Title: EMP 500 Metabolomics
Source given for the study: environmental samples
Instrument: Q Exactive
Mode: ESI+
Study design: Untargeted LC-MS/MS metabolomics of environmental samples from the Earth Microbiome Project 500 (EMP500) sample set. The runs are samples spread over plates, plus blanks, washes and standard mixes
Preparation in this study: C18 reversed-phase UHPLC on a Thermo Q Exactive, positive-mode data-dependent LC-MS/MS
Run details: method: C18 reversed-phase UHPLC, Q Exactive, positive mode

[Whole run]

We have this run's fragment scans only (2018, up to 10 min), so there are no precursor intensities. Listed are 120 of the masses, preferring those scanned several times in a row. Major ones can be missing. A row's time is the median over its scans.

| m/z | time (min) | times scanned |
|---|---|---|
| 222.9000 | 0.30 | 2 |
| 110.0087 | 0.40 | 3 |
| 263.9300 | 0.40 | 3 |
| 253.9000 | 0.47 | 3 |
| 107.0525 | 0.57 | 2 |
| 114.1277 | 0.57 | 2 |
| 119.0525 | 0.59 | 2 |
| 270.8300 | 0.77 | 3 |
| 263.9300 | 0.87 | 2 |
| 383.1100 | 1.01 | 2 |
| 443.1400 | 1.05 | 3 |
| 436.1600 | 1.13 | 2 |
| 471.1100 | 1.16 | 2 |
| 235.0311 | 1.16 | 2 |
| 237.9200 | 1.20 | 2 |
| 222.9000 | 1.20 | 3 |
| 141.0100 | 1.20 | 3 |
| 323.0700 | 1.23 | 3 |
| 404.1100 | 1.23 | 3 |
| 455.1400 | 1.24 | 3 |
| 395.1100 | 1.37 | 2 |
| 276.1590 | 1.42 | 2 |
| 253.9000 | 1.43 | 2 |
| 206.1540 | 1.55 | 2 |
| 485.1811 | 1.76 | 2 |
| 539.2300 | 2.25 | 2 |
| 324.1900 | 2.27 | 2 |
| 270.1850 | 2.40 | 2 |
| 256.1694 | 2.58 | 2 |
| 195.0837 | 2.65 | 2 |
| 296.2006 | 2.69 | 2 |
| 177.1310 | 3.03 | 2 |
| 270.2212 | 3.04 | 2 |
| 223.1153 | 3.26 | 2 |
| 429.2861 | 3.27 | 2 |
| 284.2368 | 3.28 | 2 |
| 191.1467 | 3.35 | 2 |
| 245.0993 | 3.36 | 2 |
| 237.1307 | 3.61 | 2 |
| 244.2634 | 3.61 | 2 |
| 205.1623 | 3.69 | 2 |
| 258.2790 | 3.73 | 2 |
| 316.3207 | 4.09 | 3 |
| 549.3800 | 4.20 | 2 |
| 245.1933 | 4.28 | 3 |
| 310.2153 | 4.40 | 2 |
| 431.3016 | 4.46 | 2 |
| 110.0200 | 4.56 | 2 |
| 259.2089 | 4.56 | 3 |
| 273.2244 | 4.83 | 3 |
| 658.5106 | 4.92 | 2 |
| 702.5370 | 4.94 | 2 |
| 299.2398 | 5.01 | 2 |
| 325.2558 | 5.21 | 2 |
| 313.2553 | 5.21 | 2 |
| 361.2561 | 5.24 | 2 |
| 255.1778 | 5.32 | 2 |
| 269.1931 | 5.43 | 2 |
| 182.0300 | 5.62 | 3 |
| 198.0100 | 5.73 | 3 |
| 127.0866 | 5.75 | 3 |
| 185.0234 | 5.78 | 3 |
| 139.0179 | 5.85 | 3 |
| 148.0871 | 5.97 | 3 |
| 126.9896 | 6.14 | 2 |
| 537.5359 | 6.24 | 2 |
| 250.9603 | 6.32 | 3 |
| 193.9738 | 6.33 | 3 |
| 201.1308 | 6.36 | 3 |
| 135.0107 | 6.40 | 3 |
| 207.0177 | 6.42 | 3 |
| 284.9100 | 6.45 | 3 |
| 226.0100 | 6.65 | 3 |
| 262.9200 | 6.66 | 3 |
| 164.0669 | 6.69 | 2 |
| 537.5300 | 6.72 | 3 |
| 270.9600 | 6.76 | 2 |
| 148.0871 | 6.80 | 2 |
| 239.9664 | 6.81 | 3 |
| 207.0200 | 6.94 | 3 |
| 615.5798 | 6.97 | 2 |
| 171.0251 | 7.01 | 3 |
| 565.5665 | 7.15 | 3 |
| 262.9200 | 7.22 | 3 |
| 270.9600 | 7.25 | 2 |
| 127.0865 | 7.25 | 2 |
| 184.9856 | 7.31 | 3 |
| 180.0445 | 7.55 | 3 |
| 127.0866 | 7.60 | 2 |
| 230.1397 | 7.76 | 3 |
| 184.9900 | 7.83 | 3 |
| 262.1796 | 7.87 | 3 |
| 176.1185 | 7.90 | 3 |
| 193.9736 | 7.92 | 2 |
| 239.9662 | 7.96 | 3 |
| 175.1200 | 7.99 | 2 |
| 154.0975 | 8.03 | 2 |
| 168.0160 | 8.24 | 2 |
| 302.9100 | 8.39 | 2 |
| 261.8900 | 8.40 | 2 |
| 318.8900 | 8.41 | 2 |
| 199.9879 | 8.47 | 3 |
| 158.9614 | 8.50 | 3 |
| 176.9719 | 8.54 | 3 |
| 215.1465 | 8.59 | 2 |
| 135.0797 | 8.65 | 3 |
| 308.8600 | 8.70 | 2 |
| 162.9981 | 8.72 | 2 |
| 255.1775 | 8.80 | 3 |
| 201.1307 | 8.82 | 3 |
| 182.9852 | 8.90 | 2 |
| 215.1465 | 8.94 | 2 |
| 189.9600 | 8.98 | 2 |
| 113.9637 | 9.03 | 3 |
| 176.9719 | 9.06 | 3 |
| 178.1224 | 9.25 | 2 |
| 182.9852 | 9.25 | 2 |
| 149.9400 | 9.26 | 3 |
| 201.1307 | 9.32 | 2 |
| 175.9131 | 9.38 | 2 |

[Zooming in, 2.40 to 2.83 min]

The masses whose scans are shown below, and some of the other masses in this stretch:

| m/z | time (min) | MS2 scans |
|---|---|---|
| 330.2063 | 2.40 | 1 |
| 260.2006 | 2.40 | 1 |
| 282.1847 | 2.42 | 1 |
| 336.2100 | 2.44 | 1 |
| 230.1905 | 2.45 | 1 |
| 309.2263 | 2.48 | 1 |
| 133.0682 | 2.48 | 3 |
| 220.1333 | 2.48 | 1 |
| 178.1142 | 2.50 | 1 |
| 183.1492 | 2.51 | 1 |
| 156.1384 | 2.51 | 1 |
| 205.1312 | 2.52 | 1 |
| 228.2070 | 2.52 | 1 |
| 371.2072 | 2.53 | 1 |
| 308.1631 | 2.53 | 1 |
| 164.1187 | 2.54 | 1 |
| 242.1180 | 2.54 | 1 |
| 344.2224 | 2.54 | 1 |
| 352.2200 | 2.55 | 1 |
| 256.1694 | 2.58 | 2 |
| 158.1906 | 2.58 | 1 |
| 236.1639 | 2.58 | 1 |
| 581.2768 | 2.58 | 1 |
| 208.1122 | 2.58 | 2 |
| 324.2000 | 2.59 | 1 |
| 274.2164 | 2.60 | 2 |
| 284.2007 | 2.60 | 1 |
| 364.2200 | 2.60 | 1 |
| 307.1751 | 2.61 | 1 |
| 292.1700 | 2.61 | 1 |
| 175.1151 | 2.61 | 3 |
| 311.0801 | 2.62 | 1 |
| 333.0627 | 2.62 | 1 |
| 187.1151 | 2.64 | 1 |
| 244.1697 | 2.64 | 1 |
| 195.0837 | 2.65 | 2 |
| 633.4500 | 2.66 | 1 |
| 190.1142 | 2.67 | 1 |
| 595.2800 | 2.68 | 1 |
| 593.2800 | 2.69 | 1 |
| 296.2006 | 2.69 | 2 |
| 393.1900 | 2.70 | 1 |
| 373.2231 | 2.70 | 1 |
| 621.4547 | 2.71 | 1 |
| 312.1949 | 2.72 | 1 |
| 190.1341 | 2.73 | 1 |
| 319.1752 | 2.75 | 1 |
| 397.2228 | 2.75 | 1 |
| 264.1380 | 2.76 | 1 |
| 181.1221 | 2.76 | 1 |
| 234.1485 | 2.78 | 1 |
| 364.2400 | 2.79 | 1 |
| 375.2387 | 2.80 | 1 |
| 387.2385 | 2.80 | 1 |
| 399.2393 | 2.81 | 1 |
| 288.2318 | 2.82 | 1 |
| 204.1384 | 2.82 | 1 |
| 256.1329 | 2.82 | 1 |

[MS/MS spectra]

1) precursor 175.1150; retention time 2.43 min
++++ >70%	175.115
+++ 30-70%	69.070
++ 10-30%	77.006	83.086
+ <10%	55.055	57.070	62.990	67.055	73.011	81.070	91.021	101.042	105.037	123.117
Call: C9H19OS+; most likely C9H18OS as [M+H]+. No structure assigned. Estimated probability 0.78.
Peak formulas, by exact mass:
  55.055 C4H7+
  57.070 C4H9+
  62.990 CH3OS+
  67.055 C5H7+
  69.070 C5H9+
  73.011 C3H5S+
  77.006 C2H5OS+ (C7H14 lost)
  81.070 C6H9+
  83.086 C6H11+ (C3H8OS lost)
  91.021 C3H7OS+ (C6H12 lost)
  101.042 C5H9S+ (C4H10O lost)
  105.037 C4H9OS+ (C5H10 lost)
  123.117 C9H15+
  175.115 C9H19OS+ (precursor)

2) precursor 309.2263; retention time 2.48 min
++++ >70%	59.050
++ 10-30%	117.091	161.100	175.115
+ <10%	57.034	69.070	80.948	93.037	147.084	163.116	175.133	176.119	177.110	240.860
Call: C15H33O6+; most likely C15H32O6 as [M+H]+. No structure assigned. This scan alone may not settle the call. Estimated probability 0.85.
Peak formulas, by exact mass:
  57.034 C3H5O+
  59.050 C3H7O+
  69.070 C5H9+
  117.091 C6H13O2+
  175.133 C9H19O3+
Candidates for C15H32O6 [M+H]+, with the chance of each:
  PPG (5), CC(O)COC(C)COC(C)COC(C)COC(C)CO, p=27%
  CC(O)COCC(C)OC(C)COCC(C)OC(C)CO, p=4%
  CC(O)COC(C)COCC(C)OCC(C)OCC(C)O, p=3%
  other, p=66%

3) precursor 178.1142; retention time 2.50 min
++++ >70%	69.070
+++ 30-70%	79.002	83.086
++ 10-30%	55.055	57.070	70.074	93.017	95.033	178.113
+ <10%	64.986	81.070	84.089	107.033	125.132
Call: No annotation.

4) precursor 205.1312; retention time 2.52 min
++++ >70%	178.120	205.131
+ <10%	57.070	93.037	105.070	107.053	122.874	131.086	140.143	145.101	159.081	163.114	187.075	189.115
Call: Ion formula C10H18N2NaO+; adduct and structure open. This scan alone may not settle the call. Estimated probability 0.92.
Peak formulas, by exact mass:
  57.070 C4H9+
  105.070 C8H9+
  131.086 C10H11+
  140.143 C9H18N+ (CNNaO lost)
  178.120 C9H17NNaO+ (HCN lost)
  205.131 C10H18N2NaO+ (precursor)

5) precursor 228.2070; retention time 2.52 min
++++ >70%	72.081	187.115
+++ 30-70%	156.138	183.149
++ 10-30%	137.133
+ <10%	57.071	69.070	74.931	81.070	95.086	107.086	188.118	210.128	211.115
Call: Ion formula C12H26N3O+; adduct and structure open. This scan alone may not settle the call. Estimated probability 0.94.
Peak formulas, by exact mass:
  72.081 C4H10N+
  81.070 C6H9+
  95.086 C7H11+
  137.133 C10H17+ (C2H9N3O lost)
  156.138 C9H18NO+ (C3H8N2 lost)
  183.149 C10H19N2O+ (C2H7N lost)

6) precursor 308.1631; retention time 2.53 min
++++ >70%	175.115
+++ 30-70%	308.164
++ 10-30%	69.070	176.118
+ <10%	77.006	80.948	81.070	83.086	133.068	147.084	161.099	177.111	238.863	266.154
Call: Tentative formulas, best first: C12H26N3O4S+ 0.54. The first would be C12H25N3O4S as [M+H]+. Assuming C12H26N3O4S+: peaks explained: 175.115 C9H19OS+, 147.084 C7H15OS+, 133.068 C6H13OS+, 83.086 C6H11+, 77.006 C2H5OS+, 69.070 C5H9+.

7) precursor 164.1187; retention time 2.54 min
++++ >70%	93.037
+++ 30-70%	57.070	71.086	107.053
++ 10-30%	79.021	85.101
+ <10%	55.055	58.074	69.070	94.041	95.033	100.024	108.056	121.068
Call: C8H19OS+; most likely C8H18OS as [M+H]+. No structure assigned. What was isolated is the M+1 isotope of that ion. Estimated probability 0.83.

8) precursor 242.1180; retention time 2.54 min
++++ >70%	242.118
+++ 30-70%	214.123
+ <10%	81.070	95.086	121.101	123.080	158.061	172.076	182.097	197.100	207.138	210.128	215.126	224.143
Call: C15H16NO2+; most likely C15H15NO2 as [M+H]+. No structure assigned. Estimated probability 0.83.
Peak formulas, by exact mass:
  158.061 C10H8NO+ (C5H8O lost)
  172.076 C11H10NO+ (C4H6O lost)
  182.097 C13H12N+ (C2H4O2 lost)
  214.123 C14H16NO+ (CO lost)
  242.118 C15H16NO2+ (precursor)

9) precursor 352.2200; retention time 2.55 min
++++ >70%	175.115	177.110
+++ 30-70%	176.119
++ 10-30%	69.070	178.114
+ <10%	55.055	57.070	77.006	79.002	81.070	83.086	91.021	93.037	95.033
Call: Ion formula probably C20H31O5+. What was isolated is the M+1 isotope of that ion.

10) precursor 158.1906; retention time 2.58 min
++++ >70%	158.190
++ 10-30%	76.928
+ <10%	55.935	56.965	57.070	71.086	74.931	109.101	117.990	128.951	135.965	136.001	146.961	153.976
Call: Small ions: 71.086 C5H11+, 57.070 C4H9+.

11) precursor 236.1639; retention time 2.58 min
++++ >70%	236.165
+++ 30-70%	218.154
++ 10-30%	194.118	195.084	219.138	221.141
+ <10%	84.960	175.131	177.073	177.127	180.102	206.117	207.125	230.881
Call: Ion formula probably C14H22NO2+. Estimated probability 0.87.
Peak formulas, by exact mass:
  177.127 C12H17O+ (C2H5NO lost)
  180.102 C10H14NO2+ (C4H8 lost)
  194.118 C11H16NO2+ (C3H6 lost)
  206.117 C12H16NO2+ (C2H6 lost)
  207.125 C12H17NO2+•
  218.154 C14H20NO+ (H2O lost)
  219.138 C14H19O2+ (NH3 lost)
  236.165 C14H22NO2+ (precursor)

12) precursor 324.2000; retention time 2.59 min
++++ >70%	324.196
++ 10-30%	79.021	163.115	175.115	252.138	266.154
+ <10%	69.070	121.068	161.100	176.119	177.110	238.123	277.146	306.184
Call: Small ions: 69.070 C5H9+.

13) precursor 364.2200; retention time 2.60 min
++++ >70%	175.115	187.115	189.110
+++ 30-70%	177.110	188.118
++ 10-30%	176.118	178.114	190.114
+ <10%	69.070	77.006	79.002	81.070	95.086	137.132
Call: Small ions: 137.132 C10H17+, 95.086 C7H11+, 81.070 C6H9+, 69.070 C5H9+.

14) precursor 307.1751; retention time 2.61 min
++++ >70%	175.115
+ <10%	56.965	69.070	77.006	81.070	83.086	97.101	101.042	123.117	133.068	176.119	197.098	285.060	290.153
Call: Small ions: 69.070 C5H9+. Tentative formulas, best first: C15H31O2S2+ 0.17.

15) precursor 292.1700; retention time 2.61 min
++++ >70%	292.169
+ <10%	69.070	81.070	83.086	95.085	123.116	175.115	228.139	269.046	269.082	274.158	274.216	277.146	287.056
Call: Ion formula C20H22NO+; adduct and structure open. This scan alone may not settle the call.

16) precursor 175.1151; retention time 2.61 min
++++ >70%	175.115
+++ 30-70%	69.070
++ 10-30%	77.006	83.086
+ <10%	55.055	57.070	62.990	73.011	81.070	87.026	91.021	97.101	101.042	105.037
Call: C9H19OS+; most likely C9H18OS as [M+H]+. No structure assigned. Estimated probability 0.78.
Peak formulas, by exact mass:
  55.055 C4H7+
  57.070 C4H9+
  62.990 CH3OS+
  69.070 C5H9+
  73.011 C3H5S+
  77.006 C2H5OS+ (C7H14 lost)
  81.070 C6H9+
  83.086 C6H11+ (C3H8OS lost)
  87.026 C4H7S+ (C5H12O lost)
  91.021 C3H7OS+ (C6H12 lost)
  97.101 C7H13+ (C2H6OS lost)
  101.042 C5H9S+ (C4H10O lost)
  105.037 C4H9OS+ (C5H10 lost)
  175.115 C9H19OS+ (precursor)

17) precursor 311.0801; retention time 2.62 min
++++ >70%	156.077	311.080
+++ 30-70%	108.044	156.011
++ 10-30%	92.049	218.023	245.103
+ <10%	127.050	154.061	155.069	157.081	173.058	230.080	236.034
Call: [M+H]+ of Sulfadimethoxine (C12H14N4O4S); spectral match. COc1cc(NS(=O)(=O)c2ccc(N)cc2)nc(OC)n1 Ambiguous: Sulfadoxine (COc1ncnc(NS(=O)(=O)c2ccc(N)cc2)c1OC) fits too.
Peak formulas, by exact mass:
  92.049 C6H6N+
  108.044 C6H6NO+
  127.050 C5H7N2O2+
  154.061 C6H8N3O2+
  156.011 C6H6NO2S+
  156.077 C6H10N3O2+
  218.023 C6H8N3O4S+ (C6H7N lost)
  245.103 C12H13N4O2+ (H2O2S lost)
  311.080 C12H15N4O4S+ (precursor)

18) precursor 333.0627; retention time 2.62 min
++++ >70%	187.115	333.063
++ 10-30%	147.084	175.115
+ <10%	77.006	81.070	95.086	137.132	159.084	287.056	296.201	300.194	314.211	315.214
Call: Appears at about the same time as scan 17, and together they fit one molecule, C12H14N4O4S, as [M+H]+ there and [M+Na]+ here. That would make the ion C12H14N4NaO4S+.

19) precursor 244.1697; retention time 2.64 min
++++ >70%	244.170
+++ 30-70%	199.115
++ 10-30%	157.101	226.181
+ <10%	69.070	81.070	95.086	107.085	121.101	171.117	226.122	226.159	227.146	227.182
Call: Ion formula probably C16H22NO+.

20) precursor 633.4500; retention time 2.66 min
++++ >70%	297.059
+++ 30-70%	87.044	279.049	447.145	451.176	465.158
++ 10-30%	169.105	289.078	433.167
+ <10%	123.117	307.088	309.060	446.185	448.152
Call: Small ions: 123.117 C9H15+, 87.044 C4H7O2+.

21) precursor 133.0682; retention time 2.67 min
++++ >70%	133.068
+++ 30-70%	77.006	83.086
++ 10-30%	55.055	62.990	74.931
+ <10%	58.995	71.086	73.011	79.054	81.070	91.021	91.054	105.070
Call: Ion formula probably C6H13OS+. Estimated probability 0.70.
Peak formulas, by exact mass:
  55.055 C4H7+ (C2H6OS lost)
  58.995 C2H3S+ (C4H10O lost)
  62.990 CH3OS+ (C5H10 lost)
  71.086 C5H11+ (CH2OS lost)
  73.011 C3H5S+ (C3H8O lost)
  77.006 C2H5OS+ (C4H8 lost)
  79.054 C6H7+
  81.070 C6H9+
  83.086 C6H11+ (H2OS lost)
  91.021 C3H7OS+ (C3H6 lost)
  133.068 C6H13OS+ (precursor)
Candidates for C6H12OS [M+H]+, with the chance of each:
  1-sulfinylhexane, CCCCCC=S=O, p=17%
  3-methyl-1-sulfinylpentane, CCC(C)CC=S=O, p=4%
  other, p=79%

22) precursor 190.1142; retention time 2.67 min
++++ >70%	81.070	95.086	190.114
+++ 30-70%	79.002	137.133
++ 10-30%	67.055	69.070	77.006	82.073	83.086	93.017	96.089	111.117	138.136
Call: Small ions: 111.117 C8H15+.

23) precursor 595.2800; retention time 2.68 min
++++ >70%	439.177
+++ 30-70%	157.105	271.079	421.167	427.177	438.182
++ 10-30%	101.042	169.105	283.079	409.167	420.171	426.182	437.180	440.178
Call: Tentative formulas, best first: C28H43N4O8S+ 0.10.

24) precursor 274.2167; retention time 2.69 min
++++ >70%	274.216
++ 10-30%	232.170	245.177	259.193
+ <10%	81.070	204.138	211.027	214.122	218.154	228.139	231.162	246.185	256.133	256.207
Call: C18H28NO+; most likely C18H27NO as [M+H]+. No structure assigned. Estimated probability 0.89.
Peak formulas, by exact mass:
  81.070 C6H9+
  204.138 C13H18NO+ (C5H10 lost)
  218.154 C14H20NO+ (C4H8 lost)
  231.162 C15H21NO+•
  232.170 C15H22NO+ (C3H6 lost)
  245.177 C16H23NO+•
  246.185 C16H24NO+ (C2H4 lost)
  259.193 C17H25NO+•
  274.216 C18H28NO+ (precursor)

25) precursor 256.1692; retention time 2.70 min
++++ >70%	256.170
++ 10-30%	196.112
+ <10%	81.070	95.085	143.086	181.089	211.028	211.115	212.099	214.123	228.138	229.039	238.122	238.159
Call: Ion formula C17H22NO+; adduct and structure open. Estimated probability 0.98.
Peak formulas, by exact mass:
  81.070 C6H9+
  95.085 C7H11+
  143.086 C11H11+
  181.089 C13H11N+•
  196.112 C14H14N+ (C3H8O lost)
  214.123 C14H16NO+ (C3H6 lost)
  228.138 C15H18NO+ (C2H4 lost)
  238.159 C17H20N+ (H2O lost)
  256.170 C17H22NO+ (precursor)

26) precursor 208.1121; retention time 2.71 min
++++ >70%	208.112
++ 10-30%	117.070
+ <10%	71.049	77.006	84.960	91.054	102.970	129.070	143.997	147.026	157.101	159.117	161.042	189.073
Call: Ion formula C15H14N+; adduct and structure open.

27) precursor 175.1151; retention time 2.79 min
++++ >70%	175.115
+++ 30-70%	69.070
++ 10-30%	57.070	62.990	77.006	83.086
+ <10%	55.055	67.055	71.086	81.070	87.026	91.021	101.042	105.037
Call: C9H19OS+; most likely C9H18OS as [M+H]+. No structure assigned. Estimated probability 0.77.
Peak formulas, by exact mass:
  55.055 C4H7+
  57.070 C4H9+
  62.990 CH3OS+
  67.055 C5H7+
  69.070 C5H9+
  71.086 C5H11+
  77.006 C2H5OS+ (C7H14 lost)
  81.070 C6H9+
  83.086 C6H11+ (C3H8OS lost)
  87.026 C4H7S+ (C5H12O lost)
  91.021 C3H7OS+ (C6H12 lost)
  101.042 C5H9S+ (C4H10O lost)
  105.037 C4H9OS+ (C5H10 lost)
  175.115 C9H19OS+ (precursor)

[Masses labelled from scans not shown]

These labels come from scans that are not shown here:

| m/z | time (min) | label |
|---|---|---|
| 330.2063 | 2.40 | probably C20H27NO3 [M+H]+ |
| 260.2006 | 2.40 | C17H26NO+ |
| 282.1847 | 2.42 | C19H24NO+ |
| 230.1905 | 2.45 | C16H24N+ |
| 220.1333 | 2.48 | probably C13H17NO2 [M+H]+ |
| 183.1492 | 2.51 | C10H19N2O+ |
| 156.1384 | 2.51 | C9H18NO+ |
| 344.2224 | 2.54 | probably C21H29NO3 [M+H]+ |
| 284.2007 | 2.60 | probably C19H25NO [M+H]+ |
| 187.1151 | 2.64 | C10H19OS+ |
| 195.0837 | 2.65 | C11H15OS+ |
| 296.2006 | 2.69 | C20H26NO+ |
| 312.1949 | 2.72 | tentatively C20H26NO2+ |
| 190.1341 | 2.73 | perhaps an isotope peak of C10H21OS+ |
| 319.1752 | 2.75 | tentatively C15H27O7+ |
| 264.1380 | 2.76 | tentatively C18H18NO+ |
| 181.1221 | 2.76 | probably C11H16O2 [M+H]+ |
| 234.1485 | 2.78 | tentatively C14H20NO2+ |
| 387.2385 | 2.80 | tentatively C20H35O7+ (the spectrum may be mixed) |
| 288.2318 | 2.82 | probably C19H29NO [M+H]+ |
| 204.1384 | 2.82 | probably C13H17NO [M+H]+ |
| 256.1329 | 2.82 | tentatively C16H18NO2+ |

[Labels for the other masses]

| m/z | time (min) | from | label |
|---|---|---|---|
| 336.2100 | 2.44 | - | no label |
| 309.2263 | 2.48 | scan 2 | probably C15H32O6 [M+H]+ |
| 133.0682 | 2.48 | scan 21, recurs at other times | tentatively C6H13OS+ (perhaps background, or a peak's tail) |
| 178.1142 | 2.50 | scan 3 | no label |
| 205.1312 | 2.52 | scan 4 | probably C10H18N2NaO+ |
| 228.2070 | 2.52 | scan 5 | probably C12H26N3O+ |
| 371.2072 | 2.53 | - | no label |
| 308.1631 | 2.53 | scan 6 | no label |
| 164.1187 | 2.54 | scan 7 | perhaps an isotope peak of C8H19OS+ |
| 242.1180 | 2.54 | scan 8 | probably C15H15NO2 [M+H]+ |
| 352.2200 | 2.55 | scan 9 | perhaps an isotope peak of C20H31O5+ |
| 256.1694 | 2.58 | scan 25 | C17H22NO+ |
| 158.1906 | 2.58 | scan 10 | no label |
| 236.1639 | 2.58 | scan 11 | tentatively C14H22NO2+ |
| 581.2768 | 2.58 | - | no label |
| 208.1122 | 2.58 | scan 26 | probably C15H14N+ |
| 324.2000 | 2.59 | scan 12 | no label |
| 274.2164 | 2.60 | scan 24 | probably C18H27NO [M+H]+ |
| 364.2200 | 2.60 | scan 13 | no label |
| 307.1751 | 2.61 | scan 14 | no label |
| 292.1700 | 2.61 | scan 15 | probably C20H22NO+ |
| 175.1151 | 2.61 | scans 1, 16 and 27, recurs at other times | probably C9H18OS [M+H]+ (perhaps background, or a peak's tail) |
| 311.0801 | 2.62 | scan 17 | putatively Sulfadimethoxine or an isomer, C12H14N4O4S [M+H]+, often an added standard |
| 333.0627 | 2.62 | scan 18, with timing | probably [M+Na]+ of the molecule that gives 311.0801 (putatively Sulfadimethoxine or an isomer), often an added standard |
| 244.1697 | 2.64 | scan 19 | tentatively C16H22NO+ |
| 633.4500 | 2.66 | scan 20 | no label |
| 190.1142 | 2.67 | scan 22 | no label |
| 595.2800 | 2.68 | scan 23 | no label |
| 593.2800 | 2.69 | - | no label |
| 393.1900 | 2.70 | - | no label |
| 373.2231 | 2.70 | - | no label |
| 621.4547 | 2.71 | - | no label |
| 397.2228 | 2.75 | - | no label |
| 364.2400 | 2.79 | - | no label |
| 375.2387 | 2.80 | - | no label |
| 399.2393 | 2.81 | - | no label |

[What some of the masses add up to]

- At 2.62 min, 2 masses probably come from one molecule, putatively Sulfadimethoxine or an isomer (C12H14N4O4S), often an added standard: 311.0801 [M+H]+ and 333.0627 [M+Na]+.